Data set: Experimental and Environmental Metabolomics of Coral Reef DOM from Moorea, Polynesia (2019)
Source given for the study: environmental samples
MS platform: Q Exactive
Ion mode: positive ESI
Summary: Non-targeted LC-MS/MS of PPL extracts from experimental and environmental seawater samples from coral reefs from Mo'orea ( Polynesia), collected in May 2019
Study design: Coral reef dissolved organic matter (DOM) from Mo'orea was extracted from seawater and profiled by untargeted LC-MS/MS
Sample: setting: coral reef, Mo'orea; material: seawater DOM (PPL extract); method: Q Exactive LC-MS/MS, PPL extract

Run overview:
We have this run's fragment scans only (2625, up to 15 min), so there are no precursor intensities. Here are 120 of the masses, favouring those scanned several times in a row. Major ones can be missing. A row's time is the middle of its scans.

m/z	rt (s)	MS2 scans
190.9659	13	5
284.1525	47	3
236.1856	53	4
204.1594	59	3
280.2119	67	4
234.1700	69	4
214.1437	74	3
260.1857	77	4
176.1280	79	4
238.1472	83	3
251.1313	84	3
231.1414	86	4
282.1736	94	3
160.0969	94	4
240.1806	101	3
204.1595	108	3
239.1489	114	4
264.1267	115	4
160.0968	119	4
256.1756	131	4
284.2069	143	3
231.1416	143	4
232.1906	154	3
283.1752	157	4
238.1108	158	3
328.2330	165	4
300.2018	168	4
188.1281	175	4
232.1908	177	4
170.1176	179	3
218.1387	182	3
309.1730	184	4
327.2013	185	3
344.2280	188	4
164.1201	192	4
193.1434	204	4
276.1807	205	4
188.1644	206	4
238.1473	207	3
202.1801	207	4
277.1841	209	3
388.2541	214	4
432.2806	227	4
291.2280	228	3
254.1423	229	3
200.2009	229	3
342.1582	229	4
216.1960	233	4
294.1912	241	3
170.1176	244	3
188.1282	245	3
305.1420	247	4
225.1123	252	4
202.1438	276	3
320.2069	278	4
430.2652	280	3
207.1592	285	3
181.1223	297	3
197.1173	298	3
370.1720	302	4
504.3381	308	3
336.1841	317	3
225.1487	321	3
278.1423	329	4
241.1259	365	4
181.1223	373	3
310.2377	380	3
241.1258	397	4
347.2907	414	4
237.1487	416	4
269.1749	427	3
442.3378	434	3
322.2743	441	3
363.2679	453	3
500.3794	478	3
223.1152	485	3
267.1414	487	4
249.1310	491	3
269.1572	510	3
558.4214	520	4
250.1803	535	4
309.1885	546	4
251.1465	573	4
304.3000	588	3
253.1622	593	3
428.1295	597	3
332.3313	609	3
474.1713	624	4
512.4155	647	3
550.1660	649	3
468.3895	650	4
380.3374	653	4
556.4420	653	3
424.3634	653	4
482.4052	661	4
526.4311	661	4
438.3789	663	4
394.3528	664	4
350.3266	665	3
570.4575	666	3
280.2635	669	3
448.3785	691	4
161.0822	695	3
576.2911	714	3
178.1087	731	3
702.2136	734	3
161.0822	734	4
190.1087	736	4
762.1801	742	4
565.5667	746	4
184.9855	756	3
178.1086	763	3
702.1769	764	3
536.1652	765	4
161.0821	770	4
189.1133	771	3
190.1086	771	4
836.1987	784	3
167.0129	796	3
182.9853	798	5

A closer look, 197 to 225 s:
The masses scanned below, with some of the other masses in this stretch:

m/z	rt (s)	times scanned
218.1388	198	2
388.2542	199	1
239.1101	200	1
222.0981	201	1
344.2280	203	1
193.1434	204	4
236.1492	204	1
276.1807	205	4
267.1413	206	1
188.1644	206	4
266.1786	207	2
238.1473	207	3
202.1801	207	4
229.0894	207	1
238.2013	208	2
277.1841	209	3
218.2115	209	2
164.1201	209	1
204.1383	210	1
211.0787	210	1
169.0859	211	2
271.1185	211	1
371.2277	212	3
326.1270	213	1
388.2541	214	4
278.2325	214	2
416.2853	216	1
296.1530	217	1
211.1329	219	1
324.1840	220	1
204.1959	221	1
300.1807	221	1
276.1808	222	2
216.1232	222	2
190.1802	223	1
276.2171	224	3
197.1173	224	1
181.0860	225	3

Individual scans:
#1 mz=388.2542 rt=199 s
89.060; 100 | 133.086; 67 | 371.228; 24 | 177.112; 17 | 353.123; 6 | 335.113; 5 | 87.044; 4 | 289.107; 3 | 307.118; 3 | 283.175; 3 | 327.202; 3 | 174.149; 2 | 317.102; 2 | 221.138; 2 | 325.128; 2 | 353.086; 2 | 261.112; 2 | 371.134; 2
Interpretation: [M+NH4]+ of C16H34O9; best candidate, uncertain: Octaethylene glycol, OCCOCCOCCOCCOCCOCCOCCOCCO. Confidence 0.61. Class: Organooxygen compounds.
Annotated peaks: 87.044 C4H7O2+ | 89.060 C4H9O2+ | 133.086 C6H13O3+ | 177.112 C8H17O4+ | 371.228 C16H35O9+ (NH3 lost)
Structure candidates for C16H34O9 [M+NH4]+, most likely first: Octaethylene glycol, OCCOCCOCCOCCOCCOCCOCCOCCO 61% | not listed 39%

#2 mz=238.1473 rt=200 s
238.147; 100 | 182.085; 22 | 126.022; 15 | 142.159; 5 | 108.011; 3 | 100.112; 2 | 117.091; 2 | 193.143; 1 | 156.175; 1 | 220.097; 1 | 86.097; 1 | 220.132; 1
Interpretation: [M+H]+ of C10H23NO3S, probably 2-(dibutylamino)ethanesulfonic acid, CCCCN(CCCC)CCS(=O)(=O)O. Confidence 0.72. Class: Organic sulfonic acids and derivatives.
Annotated peaks: 100.112 C6H14N+ | 108.011 C2H6NO2S+ | 117.091 C6H13O2+ | 126.022 C2H8NO3S+ | 142.159 C9H20N+ (*CN(CCCC)CCCC) | 156.175 C10H22N+ (*CCN(CCCC)CCCC) | 182.085 C6H16NO3S+ (*N(CCCC)CCS(=O)(=O)O) | 238.147 C10H24NO3S+ precursor
Structure candidates for C10H23NO3S [M+H]+, most likely first: 2-(dibutylamino)ethanesulfonic acid, CCCCN(CCCC)CCS(=O)(=O)O 72% | not listed 28%

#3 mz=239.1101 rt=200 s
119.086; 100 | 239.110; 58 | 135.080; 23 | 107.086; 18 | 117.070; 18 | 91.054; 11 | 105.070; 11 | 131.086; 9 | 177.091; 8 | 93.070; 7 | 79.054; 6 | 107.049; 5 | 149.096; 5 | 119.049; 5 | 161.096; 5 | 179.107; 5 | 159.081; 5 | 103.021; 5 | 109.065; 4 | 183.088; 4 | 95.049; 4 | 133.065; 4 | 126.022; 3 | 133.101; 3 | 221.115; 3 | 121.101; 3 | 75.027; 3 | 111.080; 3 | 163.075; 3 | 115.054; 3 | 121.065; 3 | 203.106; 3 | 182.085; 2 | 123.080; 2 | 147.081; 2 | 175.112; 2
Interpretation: Ion formula probably C13H19O2S+. The call may need more than this one scan. Confidence 0.75.
Annotated peaks: 79.054 C6H7+ | 91.054 C7H7+ | 93.070 C7H9+ | 103.021 C4H7OS+ | 105.070 C8H9+ | 107.049 C7H7O+ | 107.086 C8H11+ | 109.065 C7H9O+ | 117.070 C9H9+ | 119.049 C8H7O+ | 119.086 C9H11+ | 131.086 C10H11+ | 135.080 C9H11O+ | 149.096 C10H13O+ (C3H6OS lost) | 159.081 C11H11O+ | 161.096 C11H13O+ (C2H6OS lost) | 177.091 C11H13O2+ (C2H6S lost) | 179.107 C11H15O2+ (C2H4S lost) | 239.110 C13H19O2S+ precursor

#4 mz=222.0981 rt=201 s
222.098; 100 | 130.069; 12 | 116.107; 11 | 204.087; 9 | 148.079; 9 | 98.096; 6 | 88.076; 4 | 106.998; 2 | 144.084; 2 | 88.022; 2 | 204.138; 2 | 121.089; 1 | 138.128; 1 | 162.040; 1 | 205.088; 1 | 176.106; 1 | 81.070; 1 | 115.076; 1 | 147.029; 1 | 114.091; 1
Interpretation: C9H20NOS2+; most likely C9H19NOS2 as [M+H]+. No structure assigned. Confidence 0.77.
Annotated peaks: 81.070 C6H9+ | 88.022 C3H6NS+ | 88.076 C4H10NO+ | 98.096 C6H12N+ | 106.998 C3H7S2+ | 114.091 C6H12NO+ | 116.107 C6H14NO+ | 121.089 C8H11N+• | 130.069 C6H12NS+ (C3H8OS lost) | 138.128 C9H16N+ | 144.084 C7H14NS+ (C2H6OS lost) | 147.029 C6H11S2+ (C3H9NO lost) | 148.079 C6H14NOS+ (C3H6S lost) | 162.040 C6H12NS2+ (C3H8O lost) | 204.087 C9H18NS2+ (H2O lost) | 222.098 C9H20NOS2+ precursor
Structure candidates for C9H19NOS2 [M+H]+, most likely first: CC(O)CN1CC(C)SSC(C)C1 (in silico) 17% | not listed 83%

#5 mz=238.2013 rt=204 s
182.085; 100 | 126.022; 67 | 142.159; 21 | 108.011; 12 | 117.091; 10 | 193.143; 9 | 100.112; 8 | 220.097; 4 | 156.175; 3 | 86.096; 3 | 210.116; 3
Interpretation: Ion formula probably C11H28NO4+. This scan alone may not settle the call.

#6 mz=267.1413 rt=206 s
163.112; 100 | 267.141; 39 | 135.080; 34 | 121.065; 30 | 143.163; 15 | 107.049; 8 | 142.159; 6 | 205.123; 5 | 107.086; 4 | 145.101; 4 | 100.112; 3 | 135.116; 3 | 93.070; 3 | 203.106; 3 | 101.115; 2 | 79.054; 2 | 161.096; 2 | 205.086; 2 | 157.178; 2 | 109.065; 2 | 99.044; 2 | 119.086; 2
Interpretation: Ion formula probably C15H23O2S+. The call may need more than this one scan. Confidence 0.64.
Annotated peaks: 107.049 C7H7O+ | 107.086 C8H11+ | 121.065 C8H9O+ | 135.080 C9H11O+ | 145.101 C11H13+ | 163.112 C11H15O+ | 205.123 C13H17O2+ (C2H6S lost) | 267.141 C15H23O2S+ precursor

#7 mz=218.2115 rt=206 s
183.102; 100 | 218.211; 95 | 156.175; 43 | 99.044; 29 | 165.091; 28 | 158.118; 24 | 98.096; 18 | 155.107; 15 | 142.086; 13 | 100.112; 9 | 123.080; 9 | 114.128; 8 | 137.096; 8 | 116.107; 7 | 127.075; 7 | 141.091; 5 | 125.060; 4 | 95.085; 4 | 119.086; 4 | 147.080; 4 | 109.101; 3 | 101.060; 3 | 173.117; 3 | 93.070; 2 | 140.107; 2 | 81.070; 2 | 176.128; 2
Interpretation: Ion formula probably C12H28NO2+.

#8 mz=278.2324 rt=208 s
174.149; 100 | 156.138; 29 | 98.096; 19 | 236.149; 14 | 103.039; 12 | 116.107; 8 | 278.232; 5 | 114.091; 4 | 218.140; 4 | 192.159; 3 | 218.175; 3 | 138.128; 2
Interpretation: Formula candidates: C14H32NO4+, score 0.55. Assuming C14H32NO4+: assigned product ions: 174.149 C9H20NO2+, 116.107 C6H14NO+, 103.039 C4H7O3+, 98.096 C6H12N+.

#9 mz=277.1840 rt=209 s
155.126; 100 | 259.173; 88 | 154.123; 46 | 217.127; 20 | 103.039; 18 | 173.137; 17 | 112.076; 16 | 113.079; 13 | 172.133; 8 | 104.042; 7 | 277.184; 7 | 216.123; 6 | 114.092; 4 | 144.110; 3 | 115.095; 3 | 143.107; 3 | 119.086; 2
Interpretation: Ion formula probably C13H26NO5+. The selected precursor is its M+1 isotope peak.

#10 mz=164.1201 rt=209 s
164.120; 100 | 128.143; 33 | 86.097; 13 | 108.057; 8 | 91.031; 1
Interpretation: C8H19ClN+; most likely C8H18ClN as [M+H]+. No structure assigned. Confidence 0.99. Class: Organonitrogen compounds.
Annotated peaks: 86.097 C5H12N+ (C3H7Cl lost) | 108.057 C4H11ClN+ (C4H8 lost) | 128.143 C8H18N+ (HCl lost) | 164.120 C8H19ClN+ precursor
Structure candidates for C8H18ClN [M+H]+, most likely first: N-butyl-3-chlorobutan-1-amine, CCCCNCCC(C)Cl 14% | N-butyl-2-chlorobutan-1-amine, CCCCNCC(Cl)CC 4% | not listed 82%

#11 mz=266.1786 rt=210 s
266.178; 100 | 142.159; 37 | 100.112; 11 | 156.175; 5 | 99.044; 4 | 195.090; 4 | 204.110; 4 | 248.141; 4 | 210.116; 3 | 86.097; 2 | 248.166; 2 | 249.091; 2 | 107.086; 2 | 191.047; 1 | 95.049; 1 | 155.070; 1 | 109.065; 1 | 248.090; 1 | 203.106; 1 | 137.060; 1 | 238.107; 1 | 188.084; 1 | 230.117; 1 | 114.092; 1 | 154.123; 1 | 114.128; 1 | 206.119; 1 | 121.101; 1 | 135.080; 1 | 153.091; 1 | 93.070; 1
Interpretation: C12H28NO3S+; most likely C12H27NO3S as [M+H]+. No structure assigned. Confidence 0.72.
Annotated peaks: 86.097 C5H12N+ | 99.044 C5H7O2+ | 100.112 C6H14N+ | 107.086 C8H11+ | 142.159 C9H20N+ | 156.175 C10H22N+ | 210.116 C8H20NO3S+ (C4H8 lost) | 266.178 C12H28NO3S+ precursor

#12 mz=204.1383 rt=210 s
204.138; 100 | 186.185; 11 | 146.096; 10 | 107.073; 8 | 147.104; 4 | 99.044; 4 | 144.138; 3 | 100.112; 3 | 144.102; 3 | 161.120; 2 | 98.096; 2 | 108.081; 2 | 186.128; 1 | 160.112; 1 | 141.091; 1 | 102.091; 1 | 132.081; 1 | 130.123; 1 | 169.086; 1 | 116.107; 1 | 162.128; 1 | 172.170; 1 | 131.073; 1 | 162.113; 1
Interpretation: Ion formula probably C13H18NO+. Confidence 0.70.
Annotated peaks: 98.096 C6H12N+ | 100.112 C6H14N+ | 102.091 C5H12NO+ | 107.073 C7H9N+• | 108.081 C7H10N+ (C6H8O lost) | 116.107 C6H14NO+ (C7H4 lost) | 132.081 C9H10N+ (C4H8O lost) | 146.096 C10H12N+ (C3H6O lost) | 147.104 C10H13N+• | 160.112 C11H14N+ (C2H4O lost) | 161.120 C11H15N+• | 162.128 C11H16N+ (C2H2O lost) | 186.128 C13H16N+ (H2O lost) | 204.138 C13H18NO+ precursor

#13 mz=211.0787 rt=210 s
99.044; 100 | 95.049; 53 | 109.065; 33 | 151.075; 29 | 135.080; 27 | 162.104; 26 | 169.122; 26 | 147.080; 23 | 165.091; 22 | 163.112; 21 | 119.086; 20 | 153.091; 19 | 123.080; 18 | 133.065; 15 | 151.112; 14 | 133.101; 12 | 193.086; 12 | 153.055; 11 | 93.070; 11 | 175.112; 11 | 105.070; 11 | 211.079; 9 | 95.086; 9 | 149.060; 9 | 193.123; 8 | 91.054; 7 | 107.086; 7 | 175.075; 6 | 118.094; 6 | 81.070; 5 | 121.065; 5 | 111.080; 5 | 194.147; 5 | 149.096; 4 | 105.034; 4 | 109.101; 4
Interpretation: Ion formula probably C11H15O2S+. Confidence 0.89.
Annotated peaks: 81.070 C6H9+ | 91.054 C7H7+ | 93.070 C7H9+ | 95.049 C6H7O+ | 95.086 C7H11+ | 99.044 C5H7O2+ | 105.034 C7H5O+ | 105.070 C8H9+ | 107.086 C8H11+ | 109.065 C7H9O+ | 111.080 C7H11O+ (C4H4OS lost) | 119.086 C9H11+ (C2H4O2S lost) | 121.065 C8H9O+ (C3H6OS lost) | 123.080 C8H11O+ (C3H4OS lost) | 133.065 C9H9O+ (C2H6OS lost) | 133.101 C10H13+ (CH2O2S lost) | 135.080 C9H11O+ (C2H4OS lost) | 147.080 C10H11O+ (CH4OS lost) | 149.060 C9H9O2+ (C2H6S lost) | 149.096 C10H13O+ (CH2OS lost) | 151.075 C9H11O2+ (C2H4S lost) | 151.112 C10H15O+ (COS lost) | 153.091 C9H13O2+ (C2H2S lost) | 162.104 C11H14O+• | 163.112 C11H15O+ (OS lost) | 165.091 C10H13O2+ (CH2S lost) | 175.075 C11H11O2+ | 211.079 C11H15O2S+ precursor

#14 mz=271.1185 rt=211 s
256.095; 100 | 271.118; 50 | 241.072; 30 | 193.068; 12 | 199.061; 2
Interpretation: Formula candidates: C14H23OS2+, score 0.31; C13H19O6+, score 0.20.

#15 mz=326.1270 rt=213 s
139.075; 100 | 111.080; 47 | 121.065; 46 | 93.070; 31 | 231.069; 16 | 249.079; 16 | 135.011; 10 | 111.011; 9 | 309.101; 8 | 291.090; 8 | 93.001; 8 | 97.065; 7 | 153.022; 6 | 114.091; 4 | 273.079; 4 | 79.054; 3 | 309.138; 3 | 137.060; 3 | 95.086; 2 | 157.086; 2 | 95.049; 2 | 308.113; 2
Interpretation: Formula candidates: C12H24NO7S+, score 0.88; C15H21ClN3O3+, score 0.12. If right, neutral C12H23NO7S, [M+H]+. Assuming C12H24NO7S+: assigned product ions: 309.101 C12H21O7S+, 291.090 C12H19O6S+, 249.079 C10H17O5S+, 231.069 C10H15O4S+, 153.022 C4H9O4S+, 139.075 C8H11O2+, 135.011 C4H7O3S+, 121.065 C8H9O+, 111.080 C7H11O+, 111.011 C2H7O3S+, 97.065 C6H9O+, 93.070 C7H9+, 93.001 C2H5O2S+.

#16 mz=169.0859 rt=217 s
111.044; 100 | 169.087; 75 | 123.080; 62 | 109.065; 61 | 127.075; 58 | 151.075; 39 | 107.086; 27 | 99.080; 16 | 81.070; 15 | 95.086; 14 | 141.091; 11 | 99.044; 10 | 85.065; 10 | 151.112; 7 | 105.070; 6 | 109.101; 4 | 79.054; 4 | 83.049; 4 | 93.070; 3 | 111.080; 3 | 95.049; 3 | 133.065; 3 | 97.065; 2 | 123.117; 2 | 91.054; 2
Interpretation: The ion is C9H13O3+. Confidence 1.00.
Annotated peaks: 79.054 C6H7+ (C3H6O3 lost) | 81.070 C6H9+ (C3H4O3 lost) | 85.065 C5H9O+ (C4H4O2 lost) | 95.086 C7H11+ (C2H2O3 lost) | 99.044 C5H7O2+ (C4H6O lost) | 99.080 C6H11O+ (C3H2O2 lost) | 105.070 C8H9+ (CH2O2 + H2O lost) | 107.086 C8H11+ (CH2O3 lost) | 109.065 C7H9O+ (C2H4O2 lost) | 111.044 C6H7O2+ (C3H6O lost) | 123.080 C8H11O+ (CH2O2 lost) | 127.075 C7H11O2+ (C2H2O lost) | 141.091 C8H13O2+ (CO lost) | 151.075 C9H11O2+ (H2O lost) | 169.087 C9H13O3+ precursor
Structure candidates for C9H12O3 [M+H]+, most likely first: 3-methyl-2-(3-oxobutyl)-2H-furan-5-one, CC(=O)CCC1OC(=O)C=C1C 18% | Epoxyoxophorone, CC1(C)CC(=O)C2OC2(C)C1=O 4% | 2-(3-oxobutyl)cyclopentane-1,3-dione, CC(=O)CCC1C(=O)CCC1=O 3% | CC(=O)CCC1=C(C)COC1=O (in silico) 3% | not listed 72%

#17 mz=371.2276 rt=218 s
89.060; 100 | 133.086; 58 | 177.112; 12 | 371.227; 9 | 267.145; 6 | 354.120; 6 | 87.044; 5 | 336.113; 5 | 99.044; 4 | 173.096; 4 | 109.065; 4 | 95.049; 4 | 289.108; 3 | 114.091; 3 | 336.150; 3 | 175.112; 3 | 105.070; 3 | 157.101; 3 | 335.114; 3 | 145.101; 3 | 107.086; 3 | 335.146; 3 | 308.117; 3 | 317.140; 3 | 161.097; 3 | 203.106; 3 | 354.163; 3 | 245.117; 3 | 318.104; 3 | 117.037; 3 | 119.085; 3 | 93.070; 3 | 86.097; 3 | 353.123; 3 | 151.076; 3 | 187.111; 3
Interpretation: [M+H]+ of C16H34O9; best candidate, uncertain: Octaethylene glycol, OCCOCCOCCOCCOCCOCCOCCOCCO. Confidence 0.63.
Annotated peaks: 87.044 C4H7O2+ | 89.060 C4H9O2+ | 133.086 C6H13O3+ | 177.112 C8H17O4+ | 371.227 C16H35O9+ precursor
Structure candidates for C16H34O9 [M+H]+, most likely first: Octaethylene glycol, OCCOCCOCCOCCOCCOCCOCCOCCO 63% | not listed 37%

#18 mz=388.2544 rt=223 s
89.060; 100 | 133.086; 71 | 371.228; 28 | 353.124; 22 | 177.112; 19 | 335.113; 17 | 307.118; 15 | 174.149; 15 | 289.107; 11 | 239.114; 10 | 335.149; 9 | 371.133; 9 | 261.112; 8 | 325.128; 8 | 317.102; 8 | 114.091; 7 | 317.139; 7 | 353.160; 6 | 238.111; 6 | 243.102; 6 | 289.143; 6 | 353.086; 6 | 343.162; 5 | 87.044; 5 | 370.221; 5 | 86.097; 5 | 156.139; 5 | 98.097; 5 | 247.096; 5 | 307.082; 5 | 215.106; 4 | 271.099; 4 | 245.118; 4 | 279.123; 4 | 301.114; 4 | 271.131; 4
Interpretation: Comes out with scan 17, and together they fit one molecule, C16H34O9, as [M+H]+ there and [M+NH4]+ here. [M+NH4]+ of C16H34O9; best candidate, uncertain: Octaethylene glycol, OCCOCCOCCOCCOCCOCCOCCOCCO. Confidence 0.59. Class: Organooxygen compounds.
Annotated peaks: 87.044 C4H7O2+ | 89.060 C4H9O2+ | 133.086 C6H13O3+ | 156.139 C9H18NO+ | 174.149 C9H20NO2+ | 177.112 C8H17O4+ | 371.228 C16H35O9+ (NH3 lost)
Structure candidates for C16H34O9 [M+NH4]+, most likely first: Octaethylene glycol, OCCOCCOCCOCCOCCOCCOCCOCCO 59% | not listed 41%

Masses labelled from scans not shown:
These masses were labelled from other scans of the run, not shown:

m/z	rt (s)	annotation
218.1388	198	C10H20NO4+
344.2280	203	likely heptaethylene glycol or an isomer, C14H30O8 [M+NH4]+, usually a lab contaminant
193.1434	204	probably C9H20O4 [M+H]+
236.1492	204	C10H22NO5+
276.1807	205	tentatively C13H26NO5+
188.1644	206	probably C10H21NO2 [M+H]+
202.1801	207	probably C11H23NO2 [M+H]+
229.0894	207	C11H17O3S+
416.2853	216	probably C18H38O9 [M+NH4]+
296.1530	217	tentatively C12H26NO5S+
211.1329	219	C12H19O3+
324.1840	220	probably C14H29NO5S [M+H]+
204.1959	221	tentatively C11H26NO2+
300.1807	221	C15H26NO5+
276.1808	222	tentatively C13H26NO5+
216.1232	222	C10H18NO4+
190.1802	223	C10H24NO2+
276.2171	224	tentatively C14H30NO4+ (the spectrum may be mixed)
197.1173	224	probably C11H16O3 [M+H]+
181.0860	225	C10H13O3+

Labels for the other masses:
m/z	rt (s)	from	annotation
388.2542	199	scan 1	tentatively Octaethylene glycol, C16H34O9 [M+NH4]+, usually a lab contaminant
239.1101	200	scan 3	tentatively C13H19O2S+
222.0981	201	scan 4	probably C9H19NOS2 [M+H]+
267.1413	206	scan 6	tentatively C15H23O2S+
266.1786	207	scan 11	probably C12H27NO3S [M+H]+
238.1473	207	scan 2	likely 2-(dibutylamino)ethanesulfonic acid, C10H23NO3S [M+H]+
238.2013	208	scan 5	tentatively C11H28NO4+
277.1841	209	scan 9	perhaps an isotope peak of C13H26NO5+
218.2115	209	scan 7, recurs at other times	tentatively C12H28NO2+ (perhaps background, or a peak's tail)
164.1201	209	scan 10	probably C8H18ClN [M+H]+
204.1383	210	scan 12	tentatively C13H18NO+
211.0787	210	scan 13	tentatively C11H15O2S+
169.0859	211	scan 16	C9H13O3+
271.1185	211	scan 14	unknown
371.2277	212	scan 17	tentatively Octaethylene glycol, C16H34O9 [M+H]+, usually a lab contaminant
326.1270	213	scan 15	unknown
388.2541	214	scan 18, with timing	probably [M+NH4]+ of the molecule that gives 371.2277 (tentatively Octaethylene glycol), usually a lab contaminant
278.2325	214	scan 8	unknown

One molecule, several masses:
- At 212 s, 2 masses probably come from one molecule, tentatively Octaethylene glycol (C16H34O9), usually a lab contaminant: 371.2277 [M+H]+ and 388.2541 [M+NH4]+.